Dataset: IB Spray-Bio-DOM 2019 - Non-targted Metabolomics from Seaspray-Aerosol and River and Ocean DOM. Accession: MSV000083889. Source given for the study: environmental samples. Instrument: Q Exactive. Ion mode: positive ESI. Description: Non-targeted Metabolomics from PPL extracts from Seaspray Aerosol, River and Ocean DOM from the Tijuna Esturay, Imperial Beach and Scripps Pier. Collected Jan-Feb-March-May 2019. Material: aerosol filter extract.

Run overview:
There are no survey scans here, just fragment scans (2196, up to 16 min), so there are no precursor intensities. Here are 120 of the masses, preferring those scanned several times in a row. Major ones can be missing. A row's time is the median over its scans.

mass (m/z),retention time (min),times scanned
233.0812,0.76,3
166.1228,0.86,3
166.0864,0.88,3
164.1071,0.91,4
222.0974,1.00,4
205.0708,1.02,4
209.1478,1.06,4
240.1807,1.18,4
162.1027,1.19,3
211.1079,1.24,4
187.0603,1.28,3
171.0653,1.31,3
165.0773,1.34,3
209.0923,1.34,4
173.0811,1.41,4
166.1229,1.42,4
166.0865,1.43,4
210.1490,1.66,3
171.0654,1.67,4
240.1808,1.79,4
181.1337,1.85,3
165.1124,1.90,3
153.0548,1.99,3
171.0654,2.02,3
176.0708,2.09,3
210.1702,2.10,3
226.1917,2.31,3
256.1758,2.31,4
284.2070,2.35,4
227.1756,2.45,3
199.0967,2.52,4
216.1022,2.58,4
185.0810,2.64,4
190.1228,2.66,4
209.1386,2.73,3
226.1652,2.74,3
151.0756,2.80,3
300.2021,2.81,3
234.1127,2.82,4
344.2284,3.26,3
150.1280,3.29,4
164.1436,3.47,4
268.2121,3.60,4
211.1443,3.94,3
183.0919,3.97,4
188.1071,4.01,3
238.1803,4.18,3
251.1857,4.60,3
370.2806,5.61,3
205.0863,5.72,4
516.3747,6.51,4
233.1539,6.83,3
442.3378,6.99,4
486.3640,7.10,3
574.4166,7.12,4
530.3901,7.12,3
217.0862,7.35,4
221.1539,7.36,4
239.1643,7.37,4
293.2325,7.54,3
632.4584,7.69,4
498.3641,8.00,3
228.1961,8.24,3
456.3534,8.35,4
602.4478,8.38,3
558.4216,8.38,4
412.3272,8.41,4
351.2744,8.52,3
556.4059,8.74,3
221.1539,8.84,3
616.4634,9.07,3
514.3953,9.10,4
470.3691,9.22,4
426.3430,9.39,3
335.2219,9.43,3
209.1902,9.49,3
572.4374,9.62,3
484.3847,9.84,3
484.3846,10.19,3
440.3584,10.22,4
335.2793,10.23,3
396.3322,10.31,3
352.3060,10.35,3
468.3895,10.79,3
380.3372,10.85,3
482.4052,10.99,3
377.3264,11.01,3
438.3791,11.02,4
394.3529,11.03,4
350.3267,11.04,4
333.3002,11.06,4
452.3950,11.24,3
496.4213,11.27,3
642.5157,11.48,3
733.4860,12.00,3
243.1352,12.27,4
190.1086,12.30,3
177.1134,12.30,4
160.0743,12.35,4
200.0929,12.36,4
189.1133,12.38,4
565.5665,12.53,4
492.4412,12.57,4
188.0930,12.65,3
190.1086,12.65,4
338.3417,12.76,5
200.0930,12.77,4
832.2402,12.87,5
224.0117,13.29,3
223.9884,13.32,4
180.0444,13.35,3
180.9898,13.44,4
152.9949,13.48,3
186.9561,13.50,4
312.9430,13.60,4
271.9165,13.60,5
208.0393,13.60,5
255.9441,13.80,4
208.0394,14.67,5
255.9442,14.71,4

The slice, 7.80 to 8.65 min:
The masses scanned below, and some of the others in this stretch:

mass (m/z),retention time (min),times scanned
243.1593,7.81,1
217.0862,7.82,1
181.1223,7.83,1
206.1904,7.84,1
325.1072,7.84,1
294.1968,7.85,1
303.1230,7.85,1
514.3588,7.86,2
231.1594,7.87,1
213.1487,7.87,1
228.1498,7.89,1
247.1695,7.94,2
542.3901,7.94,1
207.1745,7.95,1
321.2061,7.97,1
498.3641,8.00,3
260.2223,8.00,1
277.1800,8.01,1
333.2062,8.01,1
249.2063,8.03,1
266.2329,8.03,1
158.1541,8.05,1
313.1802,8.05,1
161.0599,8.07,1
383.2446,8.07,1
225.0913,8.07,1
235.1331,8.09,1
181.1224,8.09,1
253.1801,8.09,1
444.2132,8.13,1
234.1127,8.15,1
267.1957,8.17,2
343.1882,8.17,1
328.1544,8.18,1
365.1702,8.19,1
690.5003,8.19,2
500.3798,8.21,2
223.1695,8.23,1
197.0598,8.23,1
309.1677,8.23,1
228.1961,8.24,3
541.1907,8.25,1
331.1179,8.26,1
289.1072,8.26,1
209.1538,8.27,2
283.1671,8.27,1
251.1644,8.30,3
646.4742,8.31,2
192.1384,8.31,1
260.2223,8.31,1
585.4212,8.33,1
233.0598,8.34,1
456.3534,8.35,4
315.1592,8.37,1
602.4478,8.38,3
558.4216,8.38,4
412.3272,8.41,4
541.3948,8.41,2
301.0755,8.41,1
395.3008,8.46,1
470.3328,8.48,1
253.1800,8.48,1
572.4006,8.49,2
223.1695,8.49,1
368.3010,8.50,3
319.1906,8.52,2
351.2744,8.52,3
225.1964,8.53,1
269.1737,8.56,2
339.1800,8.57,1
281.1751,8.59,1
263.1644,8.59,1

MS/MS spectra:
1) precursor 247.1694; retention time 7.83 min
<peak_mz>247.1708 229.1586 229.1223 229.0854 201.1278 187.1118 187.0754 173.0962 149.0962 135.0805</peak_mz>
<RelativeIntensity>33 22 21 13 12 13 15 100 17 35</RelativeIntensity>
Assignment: The ion is C16H23O2+. Confidence 1.00.
Fragment ions: 135.0805 C9H11O+; 149.0962 C10H13O+ loss of C6H10O; 173.0962 C12H13O+ loss of C4H10O; 187.1118 C13H15O+ loss of C3H8O; 201.1278 C14H17O+ loss of C2H6O; 229.1586 C16H21O+ loss of H2O; 247.1708 C16H23O2+ (precursor)

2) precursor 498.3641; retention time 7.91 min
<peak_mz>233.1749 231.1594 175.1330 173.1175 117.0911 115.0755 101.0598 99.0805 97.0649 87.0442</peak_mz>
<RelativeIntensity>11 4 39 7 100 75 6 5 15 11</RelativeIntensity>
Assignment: C24H52NO9+; most likely C24H48O9 as [M+NH4]+. No structure assigned. Confidence 0.92.
Fragment ions: 87.0442 C4H7O2+; 97.0649 C6H9O+; 99.0805 C6H11O+; 101.0598 C5H9O2+; 115.0755 C6H11O2+; 117.0911 C6H13O2+; 173.1175 C9H17O3+; 175.1330 C9H19O3+; 231.1594 C12H23O4+; 233.1749 C12H25O4+

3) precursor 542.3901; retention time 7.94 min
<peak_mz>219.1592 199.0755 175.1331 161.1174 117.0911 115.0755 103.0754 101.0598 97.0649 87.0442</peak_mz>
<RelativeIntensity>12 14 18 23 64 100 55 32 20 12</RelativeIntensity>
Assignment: Ion formula probably C26H56NO10+. Confidence 0.53.
Fragment ions: 87.0442 C4H7O2+; 97.0649 C6H9O+; 101.0598 C5H9O2+; 103.0754 C5H11O2+; 115.0755 C6H11O2+; 117.0911 C6H13O2+; 161.1174 C8H17O3+; 175.1331 C9H19O3+; 199.0755 C13H11O2+; 219.1592 C11H23O4+

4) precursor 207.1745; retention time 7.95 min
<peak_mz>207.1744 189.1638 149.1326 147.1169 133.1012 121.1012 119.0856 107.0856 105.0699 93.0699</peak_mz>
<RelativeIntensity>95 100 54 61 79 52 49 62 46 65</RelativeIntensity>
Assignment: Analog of b-Caryophyllene oxide (C=C1CCC2OC2(C)CCC2C1CC2(C)C); mass difference -14.0157, -CH2. Ion C14H23O+, neutral C14H22O. Suggests one CH2 fewer (demethylated form or lower homolog). The link is tentative.
Fragment ions: 93.0699 C7H9+; 105.0699 C8H9+; 107.0856 C8H11+; 119.0856 C9H11+ loss of C5H12O; 121.1012 C9H13+ loss of C5H10O; 133.1012 C10H13+ loss of C4H10O; 147.1169 C11H15+ loss of C3H8O; 149.1326 C11H17+ loss of C3H6O; 189.1638 C14H21+ loss of H2O; 207.1744 C14H23O+ (precursor)

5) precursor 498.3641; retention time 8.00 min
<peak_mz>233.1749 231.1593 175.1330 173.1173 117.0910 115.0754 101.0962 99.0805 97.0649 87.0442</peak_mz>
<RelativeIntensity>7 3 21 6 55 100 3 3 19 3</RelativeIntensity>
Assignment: C24H52NO9+; most likely C24H48O9 as [M+NH4]+. No structure assigned. Confidence 0.92.
Fragment ions: 97.0649 C6H9O+; 115.0754 C6H11O2+; 117.0910 C6H13O2+; 173.1173 C9H17O3+; 175.1330 C9H19O3+; 233.1749 C12H25O4+

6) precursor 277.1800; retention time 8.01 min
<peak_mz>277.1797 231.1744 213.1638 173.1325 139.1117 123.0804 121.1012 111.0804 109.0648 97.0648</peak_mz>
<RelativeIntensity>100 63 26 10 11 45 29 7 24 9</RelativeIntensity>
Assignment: [M+H]+ of C17H24O3; best candidate, uncertain: 13-Keto-8(14)-Podocarpen-18-oic acid, CC1(C(=O)O)CCCC2(C)C3CCC(=O)C=C3CCC12. Confidence 0.61.
Ranked candidates for C17H24O3 [M+H]+: 13-Keto-8(14)-Podocarpen-18-oic acid, CC1(C(=O)O)CCCC2(C)C3CCC(=O)C=C3CCC12, p=0.61; CC1(C(=O)O)CCC2C(CCC3=CC(=O)CCC32C)C1, p=0.04; CC(C)=C1CC(C)(C(=O)O)C23CCCC12CC(=O)CC3, p=0.03; other, p=0.32
Fragment ions: 97.0648 C6H9O+; 109.0648 C7H9O+; 111.0804 C7H11O+; 121.1012 C9H13+; 123.0804 C8H11O+; 139.1117 C9H15O+; 173.1325 C13H17+; 213.1638 C16H21+ loss of CH2O2 + H2O; 231.1744 C16H23O+ loss of CH2O2; 277.1797 C17H25O3+ (precursor)

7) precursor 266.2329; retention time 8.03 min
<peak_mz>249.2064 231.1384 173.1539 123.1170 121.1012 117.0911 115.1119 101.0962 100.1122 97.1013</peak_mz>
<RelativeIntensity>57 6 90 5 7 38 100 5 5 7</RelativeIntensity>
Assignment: [M+NH4]+ of C13H28O4; best candidate, uncertain: Tri(propylene glycol) butyl ether, CCCCOCC(C)OCC(C)OCC(C)O. Confidence 0.69. Likely class: Organooxygen compounds.
Ranked candidates for C13H28O4 [M+NH4]+: Tri(propylene glycol) butyl ether, CCCCOCC(C)OCC(C)OCC(C)O, p=0.69; 3-[3-(3-butoxypropoxy)propoxy]propan-1-ol, CCCCOCCCOCCCOCCCO, p=0.08; other, p=0.23
Fragment ions: 97.1013 C7H13+; 101.0962 C6H13O+; 115.1119 C7H15O+; 117.0911 C6H13O2+; 121.1012 C9H13+; 123.1170 C9H15+; 173.1539 C10H21O2+; 249.2064 C13H29O4+ loss of NH3

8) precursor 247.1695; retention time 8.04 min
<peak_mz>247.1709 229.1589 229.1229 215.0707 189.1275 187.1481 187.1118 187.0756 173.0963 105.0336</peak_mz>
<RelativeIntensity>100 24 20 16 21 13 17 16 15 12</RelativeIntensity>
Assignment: The ion is C16H23O2+. Confidence 0.99.
Fragment ions: 105.0336 C7H5O+; 173.0963 C12H13O+ loss of C4H10O; 187.1118 C13H15O+ loss of C3H8O; 187.1481 C14H19+ loss of C2H4O2; 189.1275 C13H17O+ loss of C3H6O; 229.1589 C16H21O+ loss of H2O; 247.1709 C16H23O2+ (precursor)

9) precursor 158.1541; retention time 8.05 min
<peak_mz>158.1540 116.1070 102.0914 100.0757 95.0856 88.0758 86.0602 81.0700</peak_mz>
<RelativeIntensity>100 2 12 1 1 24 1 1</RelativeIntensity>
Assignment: C9H20NO+; most likely C9H19NO as [M+H]+. No structure assigned. Confidence 1.00.
Fragment ions: 88.0758 C4H10NO+ loss of C5H10; 100.0757 C5H10NO+ loss of C4H10; 102.0914 C5H12NO+ loss of C4H8; 116.1070 C6H14NO+ loss of C3H6; 158.1540 C9H20NO+ (precursor)

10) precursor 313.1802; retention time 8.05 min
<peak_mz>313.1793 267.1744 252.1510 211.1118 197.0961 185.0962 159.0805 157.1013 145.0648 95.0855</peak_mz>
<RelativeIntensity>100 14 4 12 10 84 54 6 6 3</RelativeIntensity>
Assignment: The ion is C20H25O3+. Confidence 1.00. Likely class: Prenol lipids.
Fragment ions: 145.0648 C10H9O+; 157.1013 C12H13+; 159.0805 C11H11O+; 185.0962 C13H13O+; 197.0961 C14H13O+; 211.1118 C15H15O+; 267.1744 C19H23O+ loss of CH2O2; 313.1793 C20H25O3+ (precursor)

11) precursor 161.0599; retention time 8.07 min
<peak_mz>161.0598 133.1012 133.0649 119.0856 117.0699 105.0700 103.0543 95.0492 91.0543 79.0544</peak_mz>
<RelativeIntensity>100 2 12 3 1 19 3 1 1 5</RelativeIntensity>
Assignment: The ion is C10H9O2+. Confidence 1.00.
Fragment ions: 79.0544 C6H7+ loss of C4H2O2; 95.0492 C6H7O+ loss of C4H2O; 103.0543 C8H7+ loss of C2H2O2; 105.0700 C8H9+ loss of C2O2; 117.0699 C9H9+ loss of CO2; 133.0649 C9H9O+ loss of CO; 161.0598 C10H9O2+ (precursor)

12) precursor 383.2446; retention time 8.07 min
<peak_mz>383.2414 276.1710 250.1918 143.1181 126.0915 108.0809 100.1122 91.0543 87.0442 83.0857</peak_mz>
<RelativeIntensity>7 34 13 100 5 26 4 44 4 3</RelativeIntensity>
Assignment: Likely 1-benzyl-3-[6-(benzylcarbamoylamino)hexyl]urea, O=C(NCCCCCCNC(=O)NCc1ccccc1)NCc1ccccc1 (C22H30N4O2, [M+H]+). Confidence 0.74. Likely class: Benzene and substituted derivatives.
Ranked candidates for C22H30N4O2 [M+H]+: 1-benzyl-3-[6-(benzylcarbamoylamino)hexyl]urea, O=C(NCCCCCCNC(=O)NCc1ccccc1)NCc1ccccc1, p=0.74; other, p=0.26
Fragment ions: 87.0442 C4H7O2+; 91.0543 C7H7+ benzyl/tropylium; 108.0809 C7H10N+ (*NCc1ccccc1); 126.0915 C7H12NO+; 143.1181 C7H15N2O+; 250.1918 C14H24N3O+ (*NCCCCCCNC(=O)NCc1ccccc1); 276.1710 C15H22N3O2+ (*C(=O)NCCCCCCNC(=O)NCc1ccccc1); 383.2414 C22H31N4O2+ (precursor)

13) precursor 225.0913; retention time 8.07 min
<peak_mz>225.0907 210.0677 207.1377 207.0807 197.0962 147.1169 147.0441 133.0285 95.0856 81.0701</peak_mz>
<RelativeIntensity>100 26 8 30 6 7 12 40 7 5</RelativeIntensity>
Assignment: The ion is C15H13O2+. Confidence 1.00.
Fragment ions: 133.0285 C8H5O2+ loss of C7H8; 147.0441 C9H7O2+ loss of C6H6; 197.0962 C14H13O+ loss of CO; 207.0807 C15H11O+ loss of H2O; 210.0677 C14H10O2+•; 225.0907 C15H13O2+ (precursor)

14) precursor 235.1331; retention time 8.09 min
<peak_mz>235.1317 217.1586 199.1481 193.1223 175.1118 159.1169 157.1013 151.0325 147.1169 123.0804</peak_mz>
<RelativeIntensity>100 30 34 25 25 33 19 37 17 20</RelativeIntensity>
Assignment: The ion is C14H19O3+. Confidence 0.99.
Fragment ions: 123.0804 C8H11O+; 147.1169 C11H15+ loss of C3H4O3; 157.1013 C12H13+ loss of C2H6O3; 159.1169 C12H15+ loss of C2H4O3; 175.1118 C12H15O+ loss of C2H4O2; 193.1223 C12H17O2+ loss of C2H2O; 235.1317 C14H19O3+ (precursor)

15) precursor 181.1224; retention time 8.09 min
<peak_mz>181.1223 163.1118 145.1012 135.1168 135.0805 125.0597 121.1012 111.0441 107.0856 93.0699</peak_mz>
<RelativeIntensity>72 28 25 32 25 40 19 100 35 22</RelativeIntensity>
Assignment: The ion is C11H17O2+. Confidence 1.00.
Fragment ions: 93.0699 C7H9+ loss of C4H8O2; 107.0856 C8H11+ loss of C3H6O2; 111.0441 C6H7O2+ loss of C5H10; 121.1012 C9H13+ loss of C2H4O2; 125.0597 C7H9O2+ loss of C4H8; 135.0805 C9H11O+ loss of C2H6O; 135.1168 C10H15+ loss of CH2O2; 145.1012 C11H13+ loss of 2 H2O; 163.1118 C11H15O+ loss of H2O; 181.1223 C11H17O2+ (precursor)

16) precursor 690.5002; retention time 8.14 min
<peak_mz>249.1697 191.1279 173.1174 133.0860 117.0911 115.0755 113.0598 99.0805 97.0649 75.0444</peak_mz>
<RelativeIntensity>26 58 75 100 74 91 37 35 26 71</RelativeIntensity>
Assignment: C33H72NO13+; most likely C33H68O13 as [M+NH4]+. No structure assigned. Confidence 0.84.
Fragment ions: 75.0444 C3H7O2+; 97.0649 C6H9O+; 99.0805 C6H11O+; 113.0598 C6H9O2+; 115.0755 C6H11O2+; 117.0911 C6H13O2+; 133.0860 C6H13O3+; 173.1174 C9H17O3+; 191.1279 C9H19O4+; 249.1697 C12H25O5+

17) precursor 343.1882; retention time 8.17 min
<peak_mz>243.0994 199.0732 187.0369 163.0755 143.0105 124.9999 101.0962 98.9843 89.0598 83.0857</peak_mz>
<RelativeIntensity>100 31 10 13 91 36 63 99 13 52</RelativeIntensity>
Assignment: [M+H]+ of C14H31O7P; best candidate, uncertain: bis(2-butoxyethyl) 2-hydroxyethyl phosphate, CCCCOCCOP(=O)(OCCO)OCCOCCCC. Confidence 0.62. Likely class: Organic phosphoric acids and derivatives.
Ranked candidates for C14H31O7P [M+H]+: bis(2-butoxyethyl) 2-hydroxyethyl phosphate, CCCCOCCOP(=O)(OCCO)OCCOCCCC, p=0.62; CCCCOCCOCCOP(=O)(O)OCCOCCCC (in silico), p=0.05; other, p=0.33
Fragment ions: 83.0857 C6H11+; 89.0598 C4H9O2+; 98.9843 H4O4P+; 101.0962 C6H13O+; 124.9999 C2H6O4P+; 143.0105 C2H8O5P+; 163.0755 C10H11O2+; 187.0369 C4H12O6P+; 199.0732 C6H16O5P+; 243.0994 C8H20O6P+

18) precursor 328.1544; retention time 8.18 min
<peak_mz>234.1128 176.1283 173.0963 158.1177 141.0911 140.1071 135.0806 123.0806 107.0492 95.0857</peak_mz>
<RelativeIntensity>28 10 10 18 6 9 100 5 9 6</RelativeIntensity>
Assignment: C19H22NO4+; most likely C19H21NO4 as [M+H]+. No structure assigned. Confidence 0.84.
Fragment ions: 95.0857 C7H11+; 107.0492 C7H7O+; 123.0806 C8H11O+; 135.0806 C9H11O+; 140.1071 C8H14NO+; 141.0911 C8H13O2+; 158.1177 C8H16NO2+; 173.0963 C12H13O+; 234.1128 C13H16NO3+ loss of C6H6O

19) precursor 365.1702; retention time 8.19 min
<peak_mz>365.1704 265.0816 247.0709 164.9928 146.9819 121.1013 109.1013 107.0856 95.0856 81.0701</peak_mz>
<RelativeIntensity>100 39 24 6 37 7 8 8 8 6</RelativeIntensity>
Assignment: Elutes with scan 17, and together they fit one molecule, C14H31O7P, as [M+H]+ there and [M+Na]+ here. So this ion is probably C14H31NaO7P+.
Ranked candidates for C14H31O7P [M+Na]+: bis(2-butoxyethyl) 2-hydroxyethyl phosphate, CCCCOCCOP(=O)(OCCO)OCCOCCCC, p=0.15; other, p=0.85
Fragment ions: 81.0701 C6H9+; 95.0856 C7H11+; 107.0856 C8H11+; 109.1013 C8H13+; 121.1013 C9H13+; 146.9819 C2H5NaO4P+; 164.9928 C2H7NaO5P+; 247.0709 C8H17NaO5P+; 265.0816 C8H19NaO6P+; 365.1704 C14H31NaO7P+ (precursor)

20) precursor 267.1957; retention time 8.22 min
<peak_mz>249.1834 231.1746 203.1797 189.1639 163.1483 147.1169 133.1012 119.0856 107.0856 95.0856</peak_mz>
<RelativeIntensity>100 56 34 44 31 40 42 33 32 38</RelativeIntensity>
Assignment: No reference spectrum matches. No formula scored well. Losses from the precursor: 2 H2O to 231.1746, CH2O2 + H2O to 203.1797. Low-mass fragments fit 163.1483 C12H19+, 147.1169 C11H15+, 133.1012 C10H13+, 119.0856 C9H11+, 107.0856 C8H11+, 95.0856 C7H11+.

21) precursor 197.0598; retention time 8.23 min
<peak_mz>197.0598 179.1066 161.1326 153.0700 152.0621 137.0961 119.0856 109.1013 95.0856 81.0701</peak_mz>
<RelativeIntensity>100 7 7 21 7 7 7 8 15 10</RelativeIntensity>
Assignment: Ion formula probably C13H9O2+.

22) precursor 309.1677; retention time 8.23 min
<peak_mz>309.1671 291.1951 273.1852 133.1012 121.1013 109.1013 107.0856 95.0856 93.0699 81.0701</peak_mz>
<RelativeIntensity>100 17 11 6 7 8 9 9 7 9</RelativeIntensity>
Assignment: The ion is C15H26NaO5+. This ion alone may not settle the call. Confidence 0.96.
Fragment ions: 81.0701 C6H9+; 93.0699 C7H9+; 95.0856 C7H11+; 107.0856 C8H11+; 109.1013 C8H13+; 121.1013 C9H13+; 133.1012 C10H13+; 309.1671 C15H26NaO5+ (precursor)

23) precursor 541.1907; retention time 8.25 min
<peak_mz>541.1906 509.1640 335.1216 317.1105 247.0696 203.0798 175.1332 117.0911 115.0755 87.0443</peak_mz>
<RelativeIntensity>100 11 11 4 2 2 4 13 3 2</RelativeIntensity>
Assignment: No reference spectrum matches. No formula scored well. Losses from the precursor: CH4O to 509.1640. Low-mass fragments fit 117.0911 C6H13O2+, 115.0755 C6H11O2+, 87.0443 C4H7O2+.

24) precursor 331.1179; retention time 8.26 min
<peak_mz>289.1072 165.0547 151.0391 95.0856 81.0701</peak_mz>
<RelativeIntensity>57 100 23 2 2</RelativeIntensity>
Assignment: C18H19O6+; most likely C18H18O6 as [M+H]+. No structure assigned. Confidence 0.96.
Fragment ions: 151.0391 C8H7O3+; 165.0547 C9H9O3+; 289.1072 C16H17O5+ loss of C2H2O

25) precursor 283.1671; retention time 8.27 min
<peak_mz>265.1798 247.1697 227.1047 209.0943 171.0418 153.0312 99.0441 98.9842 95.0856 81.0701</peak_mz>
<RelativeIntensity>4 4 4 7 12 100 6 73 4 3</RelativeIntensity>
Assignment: C12H28O5P+; most likely C12H27O5P as [M+H]+. No structure assigned. Confidence 0.93. Likely class: Organic phosphoric acids and derivatives.
Ranked candidates for C12H27O5P [M+H]+: dibutyl 3-hydroxybutyl phosphate, CCCCOP(=O)(OCCCC)OCCC(C)O, p=0.07; CCCCOP(=O)(OCCCC)OCC(O)CC (in silico), p=0.04; other, p=0.89
Fragment ions: 98.9842 H4O4P+; 99.0441 C5H7O2+; 153.0312 C4H10O4P+; 171.0418 C4H12O5P+; 209.0943 C8H18O4P+ loss of C4H10O; 227.1047 C8H20O5P+ loss of C4H8

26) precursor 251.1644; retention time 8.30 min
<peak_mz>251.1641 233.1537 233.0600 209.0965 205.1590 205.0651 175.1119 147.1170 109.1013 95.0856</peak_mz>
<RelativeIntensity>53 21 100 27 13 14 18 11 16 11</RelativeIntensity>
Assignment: The ion is C15H23O3+.

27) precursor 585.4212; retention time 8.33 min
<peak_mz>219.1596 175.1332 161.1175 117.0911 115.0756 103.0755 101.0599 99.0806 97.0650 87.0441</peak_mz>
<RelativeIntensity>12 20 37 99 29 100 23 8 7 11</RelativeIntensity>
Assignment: Level 3: related to the [M+H]+ ion of PPG (9), CC(O)COC(C)COC(C)COC(C)COC(C)COC(C)COC(C)COC(C)COC(C)CO, with +C2H4O (+44.0262 Da). Ion C29H61O11+, neutral C29H60O11. The link is tentative.
Fragment ions: 99.0806 C6H11O+; 101.0599 C5H9O2+; 103.0755 C5H11O2+; 115.0756 C6H11O2+; 117.0911 C6H13O2+; 161.1175 C8H17O3+; 175.1332 C9H19O3+; 219.1596 C11H23O4+

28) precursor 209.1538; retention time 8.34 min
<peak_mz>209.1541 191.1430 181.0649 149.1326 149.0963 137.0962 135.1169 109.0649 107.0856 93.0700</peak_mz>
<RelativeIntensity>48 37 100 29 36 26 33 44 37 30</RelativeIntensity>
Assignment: The ion is C13H21O2+. Confidence 1.00.
Fragment ions: 93.0700 C7H9+; 107.0856 C8H11+; 109.0649 C7H9O+; 135.1169 C10H15+ loss of C3H6O2; 137.0962 C9H13O+ loss of C4H8O; 149.0963 C10H13O+ loss of C3H8O; 149.1326 C11H17+ loss of C2H4O2; 191.1430 C13H19O+ loss of H2O; 209.1541 C13H21O2+ (precursor)

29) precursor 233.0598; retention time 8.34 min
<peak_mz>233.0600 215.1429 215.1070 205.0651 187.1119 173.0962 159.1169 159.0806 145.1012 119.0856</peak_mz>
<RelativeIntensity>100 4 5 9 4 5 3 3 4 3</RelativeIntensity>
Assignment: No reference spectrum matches. No formula scored well. Losses from the precursor: CO to 205.0651.

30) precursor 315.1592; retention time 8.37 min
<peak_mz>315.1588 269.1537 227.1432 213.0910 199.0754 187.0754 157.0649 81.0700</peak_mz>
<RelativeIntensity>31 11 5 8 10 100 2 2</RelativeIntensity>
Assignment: The ion is C19H23O4+. Confidence 1.00. Likely class: Prenol lipids.
Fragment ions: 187.0754 C12H11O2+; 199.0754 C13H11O2+; 213.0910 C14H13O2+; 227.1432 C16H19O+ loss of C3H4O3; 269.1537 C18H21O2+ loss of CH2O2; 315.1588 C19H23O4+ (precursor)

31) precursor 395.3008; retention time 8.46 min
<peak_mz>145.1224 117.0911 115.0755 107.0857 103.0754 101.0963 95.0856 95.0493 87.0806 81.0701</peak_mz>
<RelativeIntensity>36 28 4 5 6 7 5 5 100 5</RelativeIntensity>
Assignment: C20H43O7+; most likely C20H42O7 as [M+H]+. No structure assigned. Confidence 0.93. Likely class: Organooxygen compounds.
Ranked candidates for C20H42O7 [M+H]+: CCOCC(C)OCC(C)OCC(C)OCC(C)OCC(C)OCC(C)O, p=0.12; CCOC(C)COC(C)COC(C)COC(C)COC(C)COC(C)CO, p=0.09; other, p=0.79
Fragment ions: 81.0701 C6H9+; 87.0806 C5H11O+; 95.0493 C6H7O+; 95.0856 C7H11+; 101.0963 C6H13O+; 103.0754 C5H11O2+; 107.0857 C8H11+; 115.0755 C6H11O2+; 117.0911 C6H13O2+; 145.1224 C8H17O2+

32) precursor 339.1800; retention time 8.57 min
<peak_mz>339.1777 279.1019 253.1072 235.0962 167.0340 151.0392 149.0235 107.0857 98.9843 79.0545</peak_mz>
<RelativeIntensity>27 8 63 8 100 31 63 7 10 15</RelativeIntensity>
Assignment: C18H27O6+; most likely C18H26O6 as [M+H]+. No structure assigned. Confidence 0.96. Likely class: Benzene and substituted derivatives.
Ranked candidates for C18H26O6 [M+H]+: bis(3-hydroxy-2,2-dimethylpropyl) benzene-1,4-dicarboxylate, CC(C)(CO)COC(=O)c1ccc(C(=O)OCC(C)(C)CO)cc1, p=0.18; bis(5-hydroxypentyl) benzene-1,4-dicarboxylate, O=C(OCCCCCO)c1ccc(C(=O)OCCCCCO)cc1, p=0.11; other, p=0.71
Fragment ions: 79.0545 C6H7+; 107.0857 C8H11+; 149.0235 C8H5O3+; 151.0392 C8H7O3+; 167.0340 C8H7O4+; 235.0962 C13H15O4+; 253.1072 C13H17O5+ loss of C5H10O; 339.1777 C18H27O6+ (precursor)

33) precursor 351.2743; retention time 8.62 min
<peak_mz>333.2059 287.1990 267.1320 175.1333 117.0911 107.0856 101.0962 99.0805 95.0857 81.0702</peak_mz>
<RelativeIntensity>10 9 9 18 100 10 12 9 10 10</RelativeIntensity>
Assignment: The ion is C18H39O6+. This ion alone may not settle the call. Confidence 0.93.
Fragment ions: 81.0702 C6H9+; 95.0857 C7H11+; 99.0805 C6H11O+; 101.0962 C6H13O+; 107.0856 C8H11+; 117.0911 C6H13O2+; 175.1333 C9H19O3+

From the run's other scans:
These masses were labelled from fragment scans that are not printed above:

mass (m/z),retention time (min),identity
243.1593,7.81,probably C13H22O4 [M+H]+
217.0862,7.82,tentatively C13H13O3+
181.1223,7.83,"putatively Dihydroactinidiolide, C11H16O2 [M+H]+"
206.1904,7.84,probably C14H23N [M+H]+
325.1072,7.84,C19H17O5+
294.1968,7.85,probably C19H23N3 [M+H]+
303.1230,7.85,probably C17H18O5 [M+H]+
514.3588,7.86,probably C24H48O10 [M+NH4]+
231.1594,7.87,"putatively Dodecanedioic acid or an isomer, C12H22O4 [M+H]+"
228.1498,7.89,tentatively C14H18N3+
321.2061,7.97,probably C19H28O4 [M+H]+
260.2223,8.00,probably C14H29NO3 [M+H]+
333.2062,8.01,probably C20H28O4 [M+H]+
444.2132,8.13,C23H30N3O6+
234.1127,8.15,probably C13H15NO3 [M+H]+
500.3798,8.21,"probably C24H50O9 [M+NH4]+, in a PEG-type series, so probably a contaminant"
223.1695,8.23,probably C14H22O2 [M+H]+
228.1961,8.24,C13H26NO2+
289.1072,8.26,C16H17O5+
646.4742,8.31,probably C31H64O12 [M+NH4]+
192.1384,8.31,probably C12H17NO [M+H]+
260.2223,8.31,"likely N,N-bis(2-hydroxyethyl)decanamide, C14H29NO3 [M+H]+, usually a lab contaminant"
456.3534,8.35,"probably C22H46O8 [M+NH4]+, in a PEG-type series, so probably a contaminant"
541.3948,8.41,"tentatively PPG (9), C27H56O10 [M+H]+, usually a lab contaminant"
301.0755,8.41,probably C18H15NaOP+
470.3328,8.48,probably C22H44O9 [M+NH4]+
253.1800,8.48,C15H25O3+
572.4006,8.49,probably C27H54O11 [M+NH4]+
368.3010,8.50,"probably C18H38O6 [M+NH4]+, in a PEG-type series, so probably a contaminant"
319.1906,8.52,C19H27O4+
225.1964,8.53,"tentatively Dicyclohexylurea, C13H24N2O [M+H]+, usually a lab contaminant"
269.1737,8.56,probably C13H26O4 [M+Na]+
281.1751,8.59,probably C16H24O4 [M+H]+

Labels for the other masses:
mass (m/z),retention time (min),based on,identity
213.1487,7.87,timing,probably [M+H-H2O]+ of the molecule that gives 231.1594 (putatively Dodecanedioic acid or an isomer)
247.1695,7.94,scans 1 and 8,C16H23O2+
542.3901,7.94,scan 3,tentatively C26H56NO10+
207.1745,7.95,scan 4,C14H23O+
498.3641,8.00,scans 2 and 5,probably C24H48O9 [M+NH4]+
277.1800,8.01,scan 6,"tentatively 13-Keto-8(14)-Podocarpen-18-oic acid, C17H24O3 [M+H]+"
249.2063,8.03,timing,"probably [M+H]+ of the molecule that gives 266.2329 (tentatively Tri(propylene glycol) butyl ether), usually a lab contaminant"
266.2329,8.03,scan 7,"tentatively Tri(propylene glycol) butyl ether, C13H28O4 [M+NH4]+, usually a lab contaminant"
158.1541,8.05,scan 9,probably C9H19NO [M+H]+
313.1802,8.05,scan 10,C20H25O3+
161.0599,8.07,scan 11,C10H9O2+
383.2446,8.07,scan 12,"likely 1-benzyl-3-[6-(benzylcarbamoylamino)hexyl]urea, C22H30N4O2 [M+H]+, usually a lab contaminant"
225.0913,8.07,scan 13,C15H13O2+
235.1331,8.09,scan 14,C14H19O3+
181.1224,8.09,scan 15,C11H17O2+
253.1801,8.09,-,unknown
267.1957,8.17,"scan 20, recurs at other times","unknown (perhaps background, or a peak's tail)"
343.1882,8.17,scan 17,"tentatively bis(2-butoxyethyl) 2-hydroxyethyl phosphate, C14H31O7P [M+H]+, usually a lab contaminant"
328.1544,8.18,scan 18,probably C19H21NO4 [M+H]+
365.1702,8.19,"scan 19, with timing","probably [M+Na]+ of the molecule that gives 343.1882 (tentatively bis(2-butoxyethyl) 2-hydroxyethyl phosphate), usually a lab contaminant"
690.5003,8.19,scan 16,probably C33H68O13 [M+NH4]+
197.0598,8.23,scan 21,tentatively C13H9O2+
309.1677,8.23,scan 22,probably C15H26NaO5+
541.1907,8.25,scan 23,unknown
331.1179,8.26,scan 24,probably C18H18O6 [M+H]+
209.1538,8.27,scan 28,C13H21O2+
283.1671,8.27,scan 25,probably C12H27O5P [M+H]+
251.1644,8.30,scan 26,probably C15H23O3+
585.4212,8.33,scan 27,probably C29H60O11 [M+H]+
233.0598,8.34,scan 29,unknown
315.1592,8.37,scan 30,C19H23O4+
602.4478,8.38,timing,probably [M+NH4]+ of the molecule that gives 585.4212 (C29H60O11)
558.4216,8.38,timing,"probably [M+NH4]+ of the molecule that gives 541.3948 (tentatively PPG (9)), usually a lab contaminant"
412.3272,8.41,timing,probably [M+NH4]+ of the molecule that gives 395.3008 (C20H42O7)
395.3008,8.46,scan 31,probably C20H42O7 [M+H]+
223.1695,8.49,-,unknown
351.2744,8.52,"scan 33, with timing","probably [M+H]+ of the molecule that gives 368.3010 (C18H38O6), in a PEG-type series, so probably a contaminant"
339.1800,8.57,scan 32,probably C18H26O6 [M+H]+
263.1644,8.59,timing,probably [M+H-H2O]+ of the molecule that gives 281.1751 (C16H24O4)

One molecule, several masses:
- At 7.87 min, 2 masses probably come from one molecule, putatively Dodecanedioic acid or an isomer (C12H22O4): 231.1594 [M+H]+ and 213.1487 [M+H-H2O]+.
- At 8.03 min, 2 masses probably come from one molecule, tentatively Tri(propylene glycol) butyl ether (C13H28O4), usually a lab contaminant: 266.2329 [M+NH4]+ and 249.2063 [M+H]+.
- At 8.17 min, 2 masses probably come from one molecule, tentatively bis(2-butoxyethyl) 2-hydroxyethyl phosphate (C14H31O7P), usually a lab contaminant: 343.1882 [M+H]+ and 365.1702 [M+Na]+.
- At 8.33 min, 2 masses probably come from one molecule, C29H60O11: 585.4212 [M+H]+ and 602.4478 [M+NH4]+.
- At 8.41 min, 2 masses probably come from one molecule, tentatively PPG (9) (C27H56O10), usually a lab contaminant: 541.3948 [M+H]+ and 558.4216 [M+NH4]+.
- At 8.46 min, 2 masses probably come from one molecule, C20H42O7: 395.3008 [M+H]+ and 412.3272 [M+NH4]+.
- At 8.50 min, 2 masses probably come from one molecule, C18H38O6, in a PEG-type series, so probably a contaminant: 368.3010 [M+NH4]+ and 351.2744 [M+H]+.
- At 8.59 min, 2 masses probably come from one molecule, C16H24O4: 281.1751 [M+H]+ and 263.1644 [M+H-H2O]+.